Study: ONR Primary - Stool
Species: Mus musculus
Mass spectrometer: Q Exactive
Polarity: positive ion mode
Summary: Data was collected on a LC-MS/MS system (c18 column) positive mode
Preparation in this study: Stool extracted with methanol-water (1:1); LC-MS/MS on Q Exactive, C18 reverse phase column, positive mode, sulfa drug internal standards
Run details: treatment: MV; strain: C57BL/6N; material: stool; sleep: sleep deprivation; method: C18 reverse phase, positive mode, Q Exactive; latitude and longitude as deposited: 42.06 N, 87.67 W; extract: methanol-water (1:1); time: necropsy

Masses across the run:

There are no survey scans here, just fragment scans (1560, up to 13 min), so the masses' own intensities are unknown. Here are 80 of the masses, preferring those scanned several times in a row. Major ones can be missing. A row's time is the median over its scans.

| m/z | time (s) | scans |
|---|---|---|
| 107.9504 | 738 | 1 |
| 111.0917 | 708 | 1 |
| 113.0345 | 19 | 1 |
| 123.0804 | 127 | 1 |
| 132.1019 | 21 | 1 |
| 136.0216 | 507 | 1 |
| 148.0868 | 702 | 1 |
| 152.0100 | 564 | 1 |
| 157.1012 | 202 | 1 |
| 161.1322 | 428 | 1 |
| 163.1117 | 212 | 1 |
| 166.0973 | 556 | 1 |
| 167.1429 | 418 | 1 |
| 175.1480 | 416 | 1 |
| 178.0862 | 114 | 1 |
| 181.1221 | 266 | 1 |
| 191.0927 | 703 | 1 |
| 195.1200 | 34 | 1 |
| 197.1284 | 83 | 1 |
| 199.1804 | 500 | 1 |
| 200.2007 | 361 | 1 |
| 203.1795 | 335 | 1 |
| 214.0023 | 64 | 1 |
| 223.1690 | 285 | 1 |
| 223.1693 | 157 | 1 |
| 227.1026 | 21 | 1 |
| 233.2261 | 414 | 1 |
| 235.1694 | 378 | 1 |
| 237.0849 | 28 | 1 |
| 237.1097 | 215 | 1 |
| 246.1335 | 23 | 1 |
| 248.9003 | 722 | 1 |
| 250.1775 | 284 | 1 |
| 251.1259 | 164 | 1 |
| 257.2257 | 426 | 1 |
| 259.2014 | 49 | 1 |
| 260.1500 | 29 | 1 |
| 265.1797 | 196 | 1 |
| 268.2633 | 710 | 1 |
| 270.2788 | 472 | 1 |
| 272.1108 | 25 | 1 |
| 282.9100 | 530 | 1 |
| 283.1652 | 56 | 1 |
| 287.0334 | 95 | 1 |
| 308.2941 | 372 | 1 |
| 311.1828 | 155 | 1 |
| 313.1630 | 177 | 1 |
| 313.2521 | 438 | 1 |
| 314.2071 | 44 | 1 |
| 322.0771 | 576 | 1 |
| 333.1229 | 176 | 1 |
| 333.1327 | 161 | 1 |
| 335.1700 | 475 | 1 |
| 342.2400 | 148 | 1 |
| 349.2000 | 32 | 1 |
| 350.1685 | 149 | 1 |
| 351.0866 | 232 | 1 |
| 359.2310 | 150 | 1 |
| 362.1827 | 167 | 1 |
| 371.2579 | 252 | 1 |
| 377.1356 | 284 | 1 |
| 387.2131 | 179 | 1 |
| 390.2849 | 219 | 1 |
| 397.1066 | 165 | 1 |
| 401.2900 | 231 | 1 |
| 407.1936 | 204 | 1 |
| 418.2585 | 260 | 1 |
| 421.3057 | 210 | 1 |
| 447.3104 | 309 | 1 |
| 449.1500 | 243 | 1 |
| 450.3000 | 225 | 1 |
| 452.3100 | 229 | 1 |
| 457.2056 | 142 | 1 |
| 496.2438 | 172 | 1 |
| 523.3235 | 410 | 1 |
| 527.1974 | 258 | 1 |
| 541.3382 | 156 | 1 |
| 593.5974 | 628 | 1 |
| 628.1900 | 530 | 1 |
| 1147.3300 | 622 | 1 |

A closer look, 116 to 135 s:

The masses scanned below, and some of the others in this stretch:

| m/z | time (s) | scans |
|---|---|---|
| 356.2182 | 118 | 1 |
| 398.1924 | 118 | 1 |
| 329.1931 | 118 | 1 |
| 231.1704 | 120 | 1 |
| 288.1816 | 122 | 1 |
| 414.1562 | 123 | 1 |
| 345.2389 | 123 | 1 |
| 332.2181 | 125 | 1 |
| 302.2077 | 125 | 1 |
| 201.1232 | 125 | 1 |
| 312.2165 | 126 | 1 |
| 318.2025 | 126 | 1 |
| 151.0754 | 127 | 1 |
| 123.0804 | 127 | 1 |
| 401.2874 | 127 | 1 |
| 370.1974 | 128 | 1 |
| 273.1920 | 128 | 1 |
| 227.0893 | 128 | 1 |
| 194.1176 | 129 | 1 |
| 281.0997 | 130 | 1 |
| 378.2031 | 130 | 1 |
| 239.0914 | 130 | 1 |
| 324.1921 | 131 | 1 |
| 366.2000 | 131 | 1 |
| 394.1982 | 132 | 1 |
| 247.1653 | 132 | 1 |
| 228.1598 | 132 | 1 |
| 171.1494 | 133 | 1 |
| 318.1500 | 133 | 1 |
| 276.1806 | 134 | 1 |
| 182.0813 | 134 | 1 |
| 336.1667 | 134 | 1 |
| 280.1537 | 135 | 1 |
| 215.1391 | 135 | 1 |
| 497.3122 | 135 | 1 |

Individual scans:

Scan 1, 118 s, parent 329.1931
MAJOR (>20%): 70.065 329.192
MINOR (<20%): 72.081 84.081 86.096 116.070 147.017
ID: Low-mass fragments fit 116.070 C5H10NO2+, 86.096 C5H12N+, 84.081 C5H10N+, 72.081 C4H10N+, 70.065 C4H8N+. Commonly read as 86.096 (leucine or isoleucine immonium), 84.081 (lysine or pipecolate immonium), 70.065 (proline immonium), though other structures fit.

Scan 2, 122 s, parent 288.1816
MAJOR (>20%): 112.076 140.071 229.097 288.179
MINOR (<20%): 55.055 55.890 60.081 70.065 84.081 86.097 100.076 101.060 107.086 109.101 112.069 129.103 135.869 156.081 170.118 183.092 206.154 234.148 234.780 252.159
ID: Low-mass fragments fit 170.118 C9H16NO2+, 140.071 C7H10NO2+, 129.103 C6H13N2O+, 112.076 C6H10NO+, 109.101 C8H13+, 107.086 C8H11+, 101.060 C5H9O2+, 100.076 C5H10NO+, 86.097 C5H12N+, 84.081 C5H10N+, 70.065 C4H8N+, 60.081 C3H10N+, 55.055 C4H7+. Commonly read as 84.081 (lysine or pipecolate immonium), 70.065 (proline immonium), though other structures fit.

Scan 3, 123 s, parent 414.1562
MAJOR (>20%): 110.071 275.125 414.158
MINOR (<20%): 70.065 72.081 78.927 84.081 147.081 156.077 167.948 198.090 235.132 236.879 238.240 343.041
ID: Low-mass fragments fit 156.077 C6H10N3O2+, 110.071 C5H8N3+, 84.081 C5H10N+, 72.081 C4H10N+, 70.065 C4H8N+. Commonly read as 110.071 (histidine immonium), though other structures fit. Candidate ion formulas, none certain: C23H20N5O3+ 0.31.

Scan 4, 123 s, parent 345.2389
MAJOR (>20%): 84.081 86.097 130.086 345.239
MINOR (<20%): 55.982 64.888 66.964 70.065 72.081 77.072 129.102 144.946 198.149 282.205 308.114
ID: C17H33N2O5+; most likely C17H32N2O5 as [M+H]+. No structure assigned.
Candidates for C17H32N2O5 [M+H]+, with the chance of each:
NCCCCC(NC(=O)CCCCCCCCCC(=O)O)C(=O)O (in silico) 0.15
none of these 0.85
Peak formulas, by exact mass:
m/z 70.065 C4H8N+
m/z 72.081 C4H10N+
m/z 77.072 C2H9N2O+
m/z 84.081 C5H10N+
m/z 86.097 C5H12N+
m/z 129.102 C6H13N2O+
m/z 130.086 C6H12NO2+
m/z 198.149 C11H20NO2+ (C6H13NO3 lost)
m/z 345.239 C17H33N2O5+ precursor

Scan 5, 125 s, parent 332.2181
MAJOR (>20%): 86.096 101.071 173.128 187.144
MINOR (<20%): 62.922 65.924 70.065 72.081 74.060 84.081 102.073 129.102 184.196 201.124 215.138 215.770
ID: C15H30N3O5+; most likely C15H29N3O5 as [M+H]+. No structure assigned.
Candidates for C15H29N3O5 [M+H]+, with the chance of each:
Thr-Val-Leu, CC(C)CC(NC(=O)C(NC(=O)C(N)C(C)O)C(C)C)C(=O)O 0.20
Thr-Val-Ile, CCC(C)C(NC(=O)C(NC(=O)C(N)C(C)O)C(C)C)C(=O)O 0.14
none of these 0.66
Peak formulas, by exact mass:
m/z 70.065 C4H8N+
m/z 72.081 C4H10N+
m/z 74.060 C3H8NO+
m/z 84.081 C5H10N+
m/z 86.096 C5H12N+
m/z 101.071 C4H9N2O+
m/z 129.102 C6H13N2O+
m/z 173.128 C8H17N2O2+ (C7H13NO3 lost)
m/z 187.144 C9H19N2O2+ (C6H11NO3 lost)
m/z 201.124 C9H17N2O3+ (C6H13NO2 lost)
m/z 215.138 C10H19N2O3+ (C5H11NO2 lost)

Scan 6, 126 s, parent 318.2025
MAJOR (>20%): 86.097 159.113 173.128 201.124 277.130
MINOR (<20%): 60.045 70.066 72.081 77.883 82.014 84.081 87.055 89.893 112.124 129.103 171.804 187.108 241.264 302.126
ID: C14H28N3O5+; most likely C14H27N3O5 as [M+H]+. No structure assigned.
Candidates for C14H27N3O5 [M+H]+, with the chance of each:
Ser-Val-Ile, CCC(C)C(NC(=O)C(NC(=O)C(N)CO)C(C)C)C(=O)O 0.20
Ser-Val-Leu, CC(C)CC(NC(=O)C(NC(=O)C(N)CO)C(C)C)C(=O)O 0.15
Ser-Leu-Val, CC(C)CC(NC(=O)C(N)CO)C(=O)NC(C(=O)O)C(C)C 0.07
none of these 0.58
Peak formulas, by exact mass:
m/z 60.045 C2H6NO+
m/z 70.066 C4H8N+
m/z 72.081 C4H10N+
m/z 84.081 C5H10N+
m/z 86.097 C5H12N+
m/z 87.055 C3H7N2O+
m/z 129.103 C6H13N2O+ (C8H15NO4 lost)
m/z 159.113 C7H15N2O2+ (C7H13NO3 lost)
m/z 173.128 C8H17N2O2+ (C6H11NO3 lost)
m/z 187.108 C8H15N2O3+ (C6H13NO2 lost)
m/z 201.124 C9H17N2O3+ (C5H11NO2 lost)

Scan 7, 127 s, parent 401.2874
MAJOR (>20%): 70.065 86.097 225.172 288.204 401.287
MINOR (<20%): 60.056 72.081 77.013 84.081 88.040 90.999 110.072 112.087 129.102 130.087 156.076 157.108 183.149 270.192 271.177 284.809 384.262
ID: Likely isoleucylleucylarginine, CCC(C)C(N)C(=O)NC(CC(C)C)C(=O)NC(CCCN=C(N)N)C(=O)O or a close isomer (C18H36N6O4, [M+H]+).
Peak formulas, by exact mass:
m/z 70.065 C4H8N+
m/z 72.081 C4H10N+
m/z 77.013 C4HN2+
m/z 84.081 C5H10N+
m/z 86.097 C5H12N+
m/z 88.040 C3H6NO2+
m/z 110.072 C5H8N3+
m/z 112.087 C5H10N3+
m/z 129.102 C6H13N2O+
m/z 130.087 C6H12NO2+
m/z 156.076 C6H10N3O2+
m/z 157.108 C6H13N4O+
m/z 183.149 C10H19N2O+
m/z 225.172 C11H21N4O+ (C7H16N2O3 lost)
m/z 270.192 C12H24N5O2+ (C6H13NO2 lost)
m/z 271.177 C12H23N4O3+ (C6H14N2O lost)
m/z 288.204 C12H26N5O3+ (C6H11NO lost)
m/z 384.262 C18H34N5O4+ (NH3 lost)
m/z 401.287 C18H37N6O4+ precursor

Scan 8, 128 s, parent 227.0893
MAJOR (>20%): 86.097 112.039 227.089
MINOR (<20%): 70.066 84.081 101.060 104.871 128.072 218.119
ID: Low-mass fragments fit 101.060 C5H9O2+, 84.081 C5H10N+, 70.066 C4H8N+. Commonly read as 84.081 (lysine or pipecolate immonium), 70.066 (proline immonium), though other structures fit.

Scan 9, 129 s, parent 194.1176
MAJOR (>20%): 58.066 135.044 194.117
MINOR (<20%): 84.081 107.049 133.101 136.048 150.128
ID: [M]+ of C11H16NO2; a weak lead is (4-carboxyphenyl)methyl-trimethylazanium, C[N+](C)(C)Cc1ccc(C(=O)O)cc1 or something close to it.
Candidates for C11H16NO2 [M]+, with the chance of each:
(4-carboxyphenyl)methyl-trimethylazanium, C[N+](C)(C)Cc1ccc(C(=O)O)cc1 0.49
(3-carboxyphenyl)methyl-trimethylazanium, C[N+](C)(C)Cc1cccc(C(=O)O)c1 0.06
none of these 0.45
Peak formulas, by exact mass:
m/z 58.066 C3H8N+ (C8H8O2 lost)
m/z 135.044 C8H7O2+ (C3H9N lost)
m/z 150.128 C10H16N+ (CO2 lost)
m/z 194.117 C11H16NO2+ precursor

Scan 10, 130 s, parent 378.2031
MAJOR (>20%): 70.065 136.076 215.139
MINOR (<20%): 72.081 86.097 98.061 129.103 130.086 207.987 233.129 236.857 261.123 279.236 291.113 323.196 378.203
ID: [M+H]+ of C19H27N3O5; a weak lead is Tyr-Pro-Val, CC(C)C(NC(=O)C1CCCN1C(=O)C(N)Cc1ccc(O)cc1)C(=O)O or something close to it. Likely class: Carboxylic acids and derivatives.
Peak formulas, by exact mass:
m/z 70.065 C4H8N+
m/z 72.081 C4H10N+
m/z 86.097 C5H12N+
m/z 98.061 C5H8NO+
m/z 129.103 C6H13N2O+
m/z 136.076 C8H10NO+
m/z 215.139 C10H19N2O3+ (C9H9NO2 lost)
m/z 233.129 C13H17N2O2+ (C6H11NO3 lost)
m/z 261.123 C14H17N2O3+ (C5H11NO2 lost)
m/z 378.203 C19H28N3O5+ precursor

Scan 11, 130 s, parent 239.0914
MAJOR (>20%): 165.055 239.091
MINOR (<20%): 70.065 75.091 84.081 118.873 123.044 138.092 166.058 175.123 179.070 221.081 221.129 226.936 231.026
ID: C12H15O5+; most likely C12H14O5 as [M+H]+. No structure assigned. A better scan would help confirm this.
Peak formulas, by exact mass:
m/z 123.044 C7H7O2+ (C5H8O3 lost)
m/z 165.055 C9H9O3+ (C3H6O2 lost)
m/z 179.070 C10H11O3+ (C2H4O2 lost)
m/z 221.081 C12H13O4+ (H2O lost)
m/z 239.091 C12H15O5+ precursor

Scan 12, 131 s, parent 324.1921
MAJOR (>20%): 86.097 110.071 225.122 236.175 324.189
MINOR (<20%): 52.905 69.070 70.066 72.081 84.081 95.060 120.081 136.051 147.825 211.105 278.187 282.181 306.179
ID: Mass differences fit C2H2O to 282.181, CH2O2 to 278.187. Low-mass fragments fit 120.081 C8H10N+, 110.071 C5H8N3+, 95.060 C5H7N2+, 86.097 C5H12N+, 84.081 C5H10N+, 72.081 C4H10N+, 70.066 C4H8N+, 69.070 C5H9+. Commonly read as 120.081 (phenylalanine immonium), 110.071 (histidine immonium), 86.097 (leucine or isoleucine immonium), though other structures fit.

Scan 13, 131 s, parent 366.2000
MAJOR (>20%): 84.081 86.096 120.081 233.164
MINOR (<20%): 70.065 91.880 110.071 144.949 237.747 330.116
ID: [M+H]+ of C18H27N3O5; a weak lead is Phe-Leu-Ser, CC(C)CC(NC(=O)C(N)Cc1ccccc1)C(=O)NC(CO)C(=O)O or something close to it.
Candidates for C18H27N3O5 [M+H]+, with the chance of each:
Phe-Ile-Ser, CCC(C)C(NC(=O)C(N)Cc1ccccc1)C(=O)NC(CO)C(=O)O 0.17
Phe-Leu-Ser, CC(C)CC(NC(=O)C(N)Cc1ccccc1)C(=O)NC(CO)C(=O)O 0.17
Leu-Phe-Ser, CC(C)CC(N)C(=O)NC(Cc1ccccc1)C(=O)NC(CO)C(=O)O 0.03
none of these 0.63
Peak formulas, by exact mass:
m/z 70.065 C4H8N+
m/z 84.081 C5H10N+
m/z 86.096 C5H12N+
m/z 110.071 C5H8N3+
m/z 120.081 C8H10N+
m/z 233.164 C14H21N2O+ (C4H7NO4 lost)

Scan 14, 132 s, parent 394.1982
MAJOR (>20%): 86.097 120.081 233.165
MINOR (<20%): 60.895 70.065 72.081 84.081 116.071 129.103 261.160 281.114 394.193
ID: [M+H]+ of C19H27N3O6; a weak lead is Ile-Phe-Asp, CCC(C)C(N)C(=O)NC(Cc1ccccc1)C(=O)NC(CC(=O)O)C(=O)O or something close to it.
Peak formulas, by exact mass:
m/z 70.065 C4H8N+
m/z 84.081 C5H10N+
m/z 86.097 C5H12N+
m/z 116.071 C5H10NO2+
m/z 120.081 C8H10N+
m/z 129.103 C6H13N2O+
m/z 233.165 C14H21N2O+ (C5H7NO5 lost)
m/z 261.160 C15H21N2O2+ (C4H7NO4 lost)
m/z 281.114 C13H17N2O5+ (C6H11NO lost)
m/z 394.193 C19H28N3O6+ precursor

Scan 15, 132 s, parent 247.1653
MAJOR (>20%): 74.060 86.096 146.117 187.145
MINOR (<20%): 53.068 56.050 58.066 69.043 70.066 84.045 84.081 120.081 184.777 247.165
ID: C11H23N2O4+; most likely C11H22N2O4 as [M+H]+. No structure assigned.
Candidates for C11H22N2O4 [M+H]+, with the chance of each:
COC(=O)C(CC(C)C)NC(=O)C(N)C(C)O (in silico) 0.10
CCC(C)C(NC(=O)C(N)C(C)O)C(=O)OC (in silico) 0.03
none of these 0.87
Peak formulas, by exact mass:
m/z 56.050 C3H6N+ (C8H17NO4 lost)
m/z 58.066 C3H8N+ (C8H15NO4 lost)
m/z 70.066 C4H8N+ (C7H15NO4 lost)
m/z 74.060 C3H8NO+ (C8H15NO3 lost)
m/z 84.045 C4H6NO+ (C7H17NO3 lost)
m/z 84.081 C5H10N+ (C6H13NO4 lost)
m/z 86.096 C5H12N+ (C6H11NO4 lost)
m/z 120.081 C8H10N+
m/z 146.117 C7H16NO2+ (C4H7NO2 lost)
m/z 187.145 C9H19N2O2+ (C2H4O2 lost)
m/z 247.165 C11H23N2O4+ precursor

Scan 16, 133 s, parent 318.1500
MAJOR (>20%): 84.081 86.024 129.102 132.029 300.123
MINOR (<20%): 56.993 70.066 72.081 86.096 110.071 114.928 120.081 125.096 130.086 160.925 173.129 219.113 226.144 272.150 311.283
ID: Low-mass fragments fit 173.129 C8H17N2O2+, 130.086 C6H12NO2+, 129.102 C6H13N2O+, 125.096 C8H13O+, 120.081 C8H10N+, 110.071 C5H8N3+, 86.096 C5H12N+, 86.024 C3H4NO2+, 84.081 C5H10N+, 72.081 C4H10N+, 70.066 C4H8N+. Commonly read as 84.081 (lysine or pipecolate immonium), though other structures fit.

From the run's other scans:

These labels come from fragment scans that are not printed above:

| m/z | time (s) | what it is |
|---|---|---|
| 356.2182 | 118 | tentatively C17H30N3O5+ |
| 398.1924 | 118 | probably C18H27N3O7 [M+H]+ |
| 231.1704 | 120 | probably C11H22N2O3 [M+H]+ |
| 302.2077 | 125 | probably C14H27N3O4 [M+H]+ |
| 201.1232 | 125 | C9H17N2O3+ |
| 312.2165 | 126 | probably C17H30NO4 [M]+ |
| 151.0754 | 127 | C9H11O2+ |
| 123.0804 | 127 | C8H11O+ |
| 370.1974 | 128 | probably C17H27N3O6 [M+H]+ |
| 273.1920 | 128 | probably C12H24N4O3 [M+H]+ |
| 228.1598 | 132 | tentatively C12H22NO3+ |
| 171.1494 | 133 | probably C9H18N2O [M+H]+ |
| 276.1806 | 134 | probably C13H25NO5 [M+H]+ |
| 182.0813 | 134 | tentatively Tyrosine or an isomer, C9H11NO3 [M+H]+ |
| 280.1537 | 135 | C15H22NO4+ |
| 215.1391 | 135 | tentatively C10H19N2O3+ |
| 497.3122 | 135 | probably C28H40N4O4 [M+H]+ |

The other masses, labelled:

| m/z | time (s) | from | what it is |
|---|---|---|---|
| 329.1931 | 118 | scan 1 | unassigned |
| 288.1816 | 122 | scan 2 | unassigned |
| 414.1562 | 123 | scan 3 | unassigned |
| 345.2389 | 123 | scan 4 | probably C17H32N2O5 [M+H]+ |
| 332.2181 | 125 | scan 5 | probably C15H29N3O5 [M+H]+ |
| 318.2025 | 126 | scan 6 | probably C14H27N3O5 [M+H]+ |
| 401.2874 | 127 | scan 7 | likely isoleucylleucylarginine or an isomer, C18H36N6O4 [M+H]+ |
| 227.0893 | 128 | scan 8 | unassigned |
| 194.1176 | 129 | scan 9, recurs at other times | tentatively (4-carboxyphenyl)methyl-trimethylazanium or an isomer, C11H16NO2 [M]+, usually a lab contaminant (perhaps background, or a peak's tail) |
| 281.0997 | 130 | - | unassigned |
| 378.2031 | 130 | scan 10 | tentatively Tyr-Pro-Val or an isomer, C19H27N3O5 [M+H]+ |
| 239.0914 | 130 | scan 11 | probably C12H14O5 [M+H]+ |
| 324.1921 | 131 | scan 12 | unassigned |
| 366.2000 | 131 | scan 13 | tentatively Phe-Leu-Ser or an isomer, C18H27N3O5 [M+H]+ |
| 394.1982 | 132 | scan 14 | tentatively Ile-Phe-Asp or an isomer, C19H27N3O6 [M+H]+ |
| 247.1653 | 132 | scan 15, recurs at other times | probably C11H22N2O4 [M+H]+ (perhaps background, or a peak's tail) |
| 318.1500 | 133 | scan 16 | unassigned |
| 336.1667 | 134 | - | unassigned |